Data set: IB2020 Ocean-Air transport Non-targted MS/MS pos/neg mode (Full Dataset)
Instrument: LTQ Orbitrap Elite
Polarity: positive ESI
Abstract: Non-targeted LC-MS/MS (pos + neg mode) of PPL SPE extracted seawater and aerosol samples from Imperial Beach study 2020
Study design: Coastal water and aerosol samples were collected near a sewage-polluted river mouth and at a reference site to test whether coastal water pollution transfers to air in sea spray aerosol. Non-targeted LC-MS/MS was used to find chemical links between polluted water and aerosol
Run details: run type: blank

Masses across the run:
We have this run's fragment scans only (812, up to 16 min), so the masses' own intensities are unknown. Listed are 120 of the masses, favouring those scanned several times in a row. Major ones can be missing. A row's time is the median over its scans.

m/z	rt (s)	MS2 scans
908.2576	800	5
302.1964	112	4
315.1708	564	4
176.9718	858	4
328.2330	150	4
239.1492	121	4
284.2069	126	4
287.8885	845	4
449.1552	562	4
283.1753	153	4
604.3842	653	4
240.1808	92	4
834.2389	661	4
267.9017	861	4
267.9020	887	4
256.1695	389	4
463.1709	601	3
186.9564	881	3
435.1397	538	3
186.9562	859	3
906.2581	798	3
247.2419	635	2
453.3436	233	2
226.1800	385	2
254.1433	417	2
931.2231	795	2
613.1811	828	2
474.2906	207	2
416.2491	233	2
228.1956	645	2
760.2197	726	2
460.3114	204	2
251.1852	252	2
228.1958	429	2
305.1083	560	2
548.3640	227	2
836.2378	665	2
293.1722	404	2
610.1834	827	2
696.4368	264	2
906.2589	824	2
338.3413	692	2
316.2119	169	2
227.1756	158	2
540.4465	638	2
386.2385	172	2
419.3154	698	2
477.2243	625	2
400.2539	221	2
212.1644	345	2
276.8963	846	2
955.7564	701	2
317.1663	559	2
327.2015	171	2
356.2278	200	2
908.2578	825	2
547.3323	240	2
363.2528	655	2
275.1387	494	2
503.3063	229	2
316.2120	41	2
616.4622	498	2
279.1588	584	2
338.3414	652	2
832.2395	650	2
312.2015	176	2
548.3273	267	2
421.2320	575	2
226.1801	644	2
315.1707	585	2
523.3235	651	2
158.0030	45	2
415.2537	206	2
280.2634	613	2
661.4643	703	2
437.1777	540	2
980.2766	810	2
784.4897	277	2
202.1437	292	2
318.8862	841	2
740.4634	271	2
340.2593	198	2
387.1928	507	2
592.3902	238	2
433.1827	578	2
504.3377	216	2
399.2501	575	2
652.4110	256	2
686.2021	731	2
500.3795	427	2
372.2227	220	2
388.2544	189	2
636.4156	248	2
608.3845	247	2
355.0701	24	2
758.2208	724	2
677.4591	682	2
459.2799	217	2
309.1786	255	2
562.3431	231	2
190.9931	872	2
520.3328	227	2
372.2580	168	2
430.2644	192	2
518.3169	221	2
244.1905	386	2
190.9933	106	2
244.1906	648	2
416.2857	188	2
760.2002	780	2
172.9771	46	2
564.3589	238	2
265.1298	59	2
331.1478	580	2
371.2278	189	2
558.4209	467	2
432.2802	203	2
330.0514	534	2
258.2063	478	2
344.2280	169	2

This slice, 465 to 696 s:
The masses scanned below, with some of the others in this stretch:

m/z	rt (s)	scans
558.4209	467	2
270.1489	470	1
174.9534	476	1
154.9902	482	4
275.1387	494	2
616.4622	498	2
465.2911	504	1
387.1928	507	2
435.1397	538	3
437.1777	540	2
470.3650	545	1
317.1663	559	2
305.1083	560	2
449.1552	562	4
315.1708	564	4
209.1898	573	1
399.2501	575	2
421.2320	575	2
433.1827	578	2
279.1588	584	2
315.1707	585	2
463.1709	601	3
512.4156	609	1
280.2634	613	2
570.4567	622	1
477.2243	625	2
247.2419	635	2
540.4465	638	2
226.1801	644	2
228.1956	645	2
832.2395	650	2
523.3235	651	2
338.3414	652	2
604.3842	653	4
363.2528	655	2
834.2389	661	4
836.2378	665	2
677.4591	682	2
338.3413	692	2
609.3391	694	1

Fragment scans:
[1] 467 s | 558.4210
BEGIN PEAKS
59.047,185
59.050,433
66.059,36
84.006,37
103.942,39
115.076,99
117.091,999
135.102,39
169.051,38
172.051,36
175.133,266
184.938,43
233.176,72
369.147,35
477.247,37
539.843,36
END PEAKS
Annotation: Best structure, with high confidence: PPG (9), CC(O)COC(C)COC(C)COC(C)COC(C)COC(C)COC(C)COC(C)COC(C)CO (C27H56O10, [M+NH4]+). Confidence 0.91. Class: Organooxygen compounds. This scan alone may not settle the call.
Annotated peaks:
115.076: C6H11O2+
117.091: C6H13O2+
175.133: C9H19O3+
Chance of each structure for C27H56O10 [M+NH4]+:
PPG (9), CC(O)COC(C)COC(C)COC(C)COC(C)COC(C)COC(C)COC(C)COC(C)CO 0.91
not listed 0.09

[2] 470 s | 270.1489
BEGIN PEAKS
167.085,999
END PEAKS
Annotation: Ion formula probably C17H20NO2+. Confidence 0.86.
Annotated peaks:
167.085: C13H11+

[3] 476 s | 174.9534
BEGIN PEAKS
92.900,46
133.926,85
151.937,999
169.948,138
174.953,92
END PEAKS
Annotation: Reads as inorganic or metal-containing ion. Confidence 0.80.

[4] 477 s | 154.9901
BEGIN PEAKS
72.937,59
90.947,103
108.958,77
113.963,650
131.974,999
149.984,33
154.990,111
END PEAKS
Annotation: Reads as inorganic or metal-containing ion. Confidence 0.80.

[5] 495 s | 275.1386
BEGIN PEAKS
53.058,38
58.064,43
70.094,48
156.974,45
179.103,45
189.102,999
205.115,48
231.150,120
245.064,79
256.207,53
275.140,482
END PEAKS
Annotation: Ion formula probably C15H19N2O3+. Confidence 0.74.
Annotated peaks:
58.064: C3H8N+
189.102: C11H13N2O+ (C4H6O2 lost)
275.140: precursor
Chance of each structure for C15H18N2O3 [M+H]+:
2-(1-benzyl-4-methylpyrazol-3-yl)oxy-2-methylpropanoic acid, Cc1cn(Cc2ccccc2)nc1OC(C)(C)C(=O)O 0.12
not listed 0.88

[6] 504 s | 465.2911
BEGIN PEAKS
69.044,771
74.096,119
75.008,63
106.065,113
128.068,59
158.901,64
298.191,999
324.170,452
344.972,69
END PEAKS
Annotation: Unassigned.

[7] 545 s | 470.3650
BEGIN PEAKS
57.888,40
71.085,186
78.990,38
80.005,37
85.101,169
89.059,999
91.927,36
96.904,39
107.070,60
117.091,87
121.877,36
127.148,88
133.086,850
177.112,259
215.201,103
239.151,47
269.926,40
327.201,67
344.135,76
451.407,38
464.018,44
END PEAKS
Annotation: No annotation.

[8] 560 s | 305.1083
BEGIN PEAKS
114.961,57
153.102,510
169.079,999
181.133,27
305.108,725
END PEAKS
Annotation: Best structure, with high confidence: diazinon, CCOP(=S)(OCC)Oc1cc(C)nc(C(C)C)n1 (C12H21N2O3PS, [M+H]+). Confidence 0.93. Class: Carboxylic acids and derivatives.
Annotated peaks:
114.961: H4O3PS+
169.079: C8H13N2S+
305.108: precursor
Chance of each structure for C12H21N2O3PS [M+H]+:
diazinon, CCOP(=S)(OCC)Oc1cc(C)nc(C(C)C)n1 0.93
not listed 0.07

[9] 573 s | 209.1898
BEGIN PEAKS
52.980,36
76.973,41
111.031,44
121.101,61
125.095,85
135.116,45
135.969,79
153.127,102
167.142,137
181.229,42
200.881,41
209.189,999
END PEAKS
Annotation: The ion is C14H25O+. Confidence 0.97.
Annotated peaks:
121.101: C9H13+ (C5H12O lost)
125.095: C8H13O+ (C6H12 lost)
135.116: C10H15+ (C4H10O lost)
153.127: C10H17O+ (C4H8 lost)
167.142: C11H19O+ (C3H6 lost)
209.189: precursor
Chance of each structure:
2,4,7,9-Tetramethyl-5-decyne-4,7-diol, CC(C)CC(C)(O)C#CC(C)(O)CC(C)C as [M+H-H2O]+ 0.14
2,2,5,9-tetramethyldeca-4,8-dienal, CC(C)=CCCC(C)=CCC(C)(C)C=O as [M+H]+ 0.06
not listed 0.80

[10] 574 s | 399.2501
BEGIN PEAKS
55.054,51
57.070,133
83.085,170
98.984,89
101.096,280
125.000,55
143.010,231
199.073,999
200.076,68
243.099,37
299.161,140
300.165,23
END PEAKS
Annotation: [M+H]+, C18H39O7P, C(CCC)OCCOP(=O)(OCCOCCCC)OCCOCCCC, Tri(butoxyethyl)phosphate [level 2]. (Organic acids and derivatives / Organic phosphoric acids and derivatives).
Annotated peaks:
57.070: C4H9+
83.085: C6H11+
98.984: H4O4P+
101.096: C6H13O+
125.000: C2H6O4P+
143.010: C2H8O5P+
199.073: C6H16O5P+
243.099: C8H20O6P+
299.161: C12H28O6P+

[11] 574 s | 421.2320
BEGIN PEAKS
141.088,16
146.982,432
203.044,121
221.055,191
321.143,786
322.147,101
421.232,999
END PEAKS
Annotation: Comes out with scan 10, and the two masses fit one molecule, C18H39O7P, as [M+H]+ there and [M+Na]+ here. So this ion is probably C18H39NaO7P+.
Annotated peaks:
146.982: C2H5NaO4P+
203.044: C6H13NaO4P+
221.055: C6H15NaO5P+
321.143: C12H27NaO6P+
421.232: precursor
Chance of each structure for C18H39O7P [M+Na]+:
Tri(butoxyethyl)phosphate, CCCCOCCOP(=O)(OCCOCCCC)OCCOCCCC 0.17
not listed 0.83

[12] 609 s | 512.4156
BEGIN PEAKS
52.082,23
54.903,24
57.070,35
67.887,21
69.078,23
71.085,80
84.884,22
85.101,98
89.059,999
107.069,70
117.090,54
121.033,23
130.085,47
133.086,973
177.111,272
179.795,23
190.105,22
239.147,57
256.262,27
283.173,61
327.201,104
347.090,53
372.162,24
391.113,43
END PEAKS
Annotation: C26H58NO8+; most likely C26H54O8 as [M+NH4]+. No structure assigned. Confidence 0.92. Class: Organooxygen compounds.
Annotated peaks:
71.085: C5H11+
85.101: C6H13+
89.059: C4H9O2+
107.069: C4H11O3+
117.090: C6H13O2+
133.086: C6H13O3+
177.111: C8H17O4+
239.147: C10H23O6+
327.201: C14H31O8+
Chance of each structure for C26H54O8 [M+NH4]+:
Dodecylheptaglycol, CCCCCCCCCCCCOCCOCCOCCOCCOCCOCCOCCO 0.32
CCCCCCCCCCC(C)OCCOCCOCCOCCOCCOCCOCCO (in silico) 0.04
not listed 0.64

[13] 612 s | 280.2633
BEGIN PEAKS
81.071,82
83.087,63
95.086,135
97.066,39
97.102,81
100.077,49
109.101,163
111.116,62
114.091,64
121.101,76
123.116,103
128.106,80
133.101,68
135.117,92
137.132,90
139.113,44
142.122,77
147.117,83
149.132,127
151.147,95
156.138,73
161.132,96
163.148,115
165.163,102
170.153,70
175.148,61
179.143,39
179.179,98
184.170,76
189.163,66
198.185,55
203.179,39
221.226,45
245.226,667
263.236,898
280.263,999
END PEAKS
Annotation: The ion is C18H34NO+. Confidence 1.00.
Annotated peaks:
109.101: C8H13+
111.116: C8H15+
114.091: C6H12NO+
121.101: C9H13+
123.116: C9H15+
128.106: C7H14NO+
133.101: C10H13+
135.117: C10H15+
137.132: C10H17+
142.122: C8H16NO+
147.117: C11H15+
149.132: C11H17+
151.147: C11H19+
156.138: C9H18NO+
163.148: C12H19+
165.163: C12H21+
170.153: C10H20NO+
179.143: C12H19O+
179.179: C13H23+
198.185: C12H24NO+ (C6H10 lost)
203.179: C15H23+
221.226: C16H29+ (C2H5NO lost)
245.226: C18H29+ (H2O + NH3 lost)
263.236: C18H31O+ (NH3 lost)
280.263: precursor

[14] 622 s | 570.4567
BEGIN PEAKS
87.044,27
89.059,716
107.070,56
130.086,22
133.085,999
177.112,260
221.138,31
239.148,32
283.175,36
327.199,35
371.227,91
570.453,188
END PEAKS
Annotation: C29H64NO9+; most likely C29H60O9 as [M+NH4]+. No structure assigned. Confidence 0.95. Class: Organooxygen compounds.
Annotated peaks:
89.059: C4H9O2+
107.070: C4H11O3+
133.085: C6H13O3+
177.112: C8H17O4+
371.227: C16H35O9+
570.453: precursor
Chance of each structure for C29H60O9 [M+NH4]+:
CCCCCCCCCCCC(C)OCCOCCOCCOCCOCCOCCOCCOCCO 0.26
CCCCCCCCCCCCCOCCOCCOCCOCCOCCOCCOCCOCCO 0.14
CCCCCCCCCCC(CC)OCCOCCOCCOCCOCCOCCOCCOCCO (in silico) 0.04
CCCCCCC(CCCCCC)OCCOCCOCCOCCOCCOCCOCCOCCO (in silico) 0.03
not listed 0.53

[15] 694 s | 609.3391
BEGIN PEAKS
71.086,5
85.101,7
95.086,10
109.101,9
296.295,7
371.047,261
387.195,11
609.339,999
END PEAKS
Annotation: The ion is C34H50NaO8+. This ion alone may not settle the call.

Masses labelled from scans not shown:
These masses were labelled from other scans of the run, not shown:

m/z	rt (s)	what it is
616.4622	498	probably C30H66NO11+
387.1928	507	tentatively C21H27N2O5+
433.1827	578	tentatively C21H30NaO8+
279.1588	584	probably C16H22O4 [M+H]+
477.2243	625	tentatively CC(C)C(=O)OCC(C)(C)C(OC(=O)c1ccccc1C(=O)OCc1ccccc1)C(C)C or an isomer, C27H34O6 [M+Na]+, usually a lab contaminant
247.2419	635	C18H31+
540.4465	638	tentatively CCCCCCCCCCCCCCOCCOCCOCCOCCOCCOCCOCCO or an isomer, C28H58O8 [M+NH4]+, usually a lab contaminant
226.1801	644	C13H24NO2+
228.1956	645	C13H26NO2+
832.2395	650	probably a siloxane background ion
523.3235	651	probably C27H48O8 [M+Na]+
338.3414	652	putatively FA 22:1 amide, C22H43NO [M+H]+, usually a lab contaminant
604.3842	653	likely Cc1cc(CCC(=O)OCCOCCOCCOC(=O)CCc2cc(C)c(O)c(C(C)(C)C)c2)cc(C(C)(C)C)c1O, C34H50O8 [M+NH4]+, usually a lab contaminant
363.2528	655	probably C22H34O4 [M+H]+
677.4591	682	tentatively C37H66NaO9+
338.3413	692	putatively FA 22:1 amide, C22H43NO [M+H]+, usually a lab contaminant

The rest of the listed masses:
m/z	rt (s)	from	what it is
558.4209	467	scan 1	likely PPG (9), C27H56O10 [M+NH4]+, usually a lab contaminant
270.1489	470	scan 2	tentatively C17H20NO2+
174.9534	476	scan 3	probably an inorganic or metal-containing ion
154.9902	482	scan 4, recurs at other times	probably an inorganic or metal-containing ion (perhaps background, or a peak's tail)
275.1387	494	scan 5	tentatively C15H19N2O3+
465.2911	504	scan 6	no label
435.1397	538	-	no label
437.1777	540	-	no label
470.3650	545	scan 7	no label
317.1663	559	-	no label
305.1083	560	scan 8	diazinon, C12H21N2O3PS [M+H]+
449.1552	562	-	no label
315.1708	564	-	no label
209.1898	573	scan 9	C14H25O+
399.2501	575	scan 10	putatively Tri(butoxyethyl)phosphate, C18H39O7P [M+H]+, usually a lab contaminant
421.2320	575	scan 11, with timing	probably [M+Na]+ of the molecule that gives 399.2501 (putatively Tri(butoxyethyl)phosphate), usually a lab contaminant
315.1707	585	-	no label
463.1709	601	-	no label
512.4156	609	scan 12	probably C26H54O8 [M+NH4]+
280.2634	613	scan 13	C18H34NO+
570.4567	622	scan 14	probably C29H60O9 [M+NH4]+
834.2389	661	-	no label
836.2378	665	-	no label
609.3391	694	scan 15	probably C34H50NaO8+

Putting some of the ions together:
- At 575 s, 2 masses probably come from one molecule, putatively Tri(butoxyethyl)phosphate (C18H39O7P), usually a lab contaminant: 399.2501 [M+H]+ and 421.2320 [M+Na]+.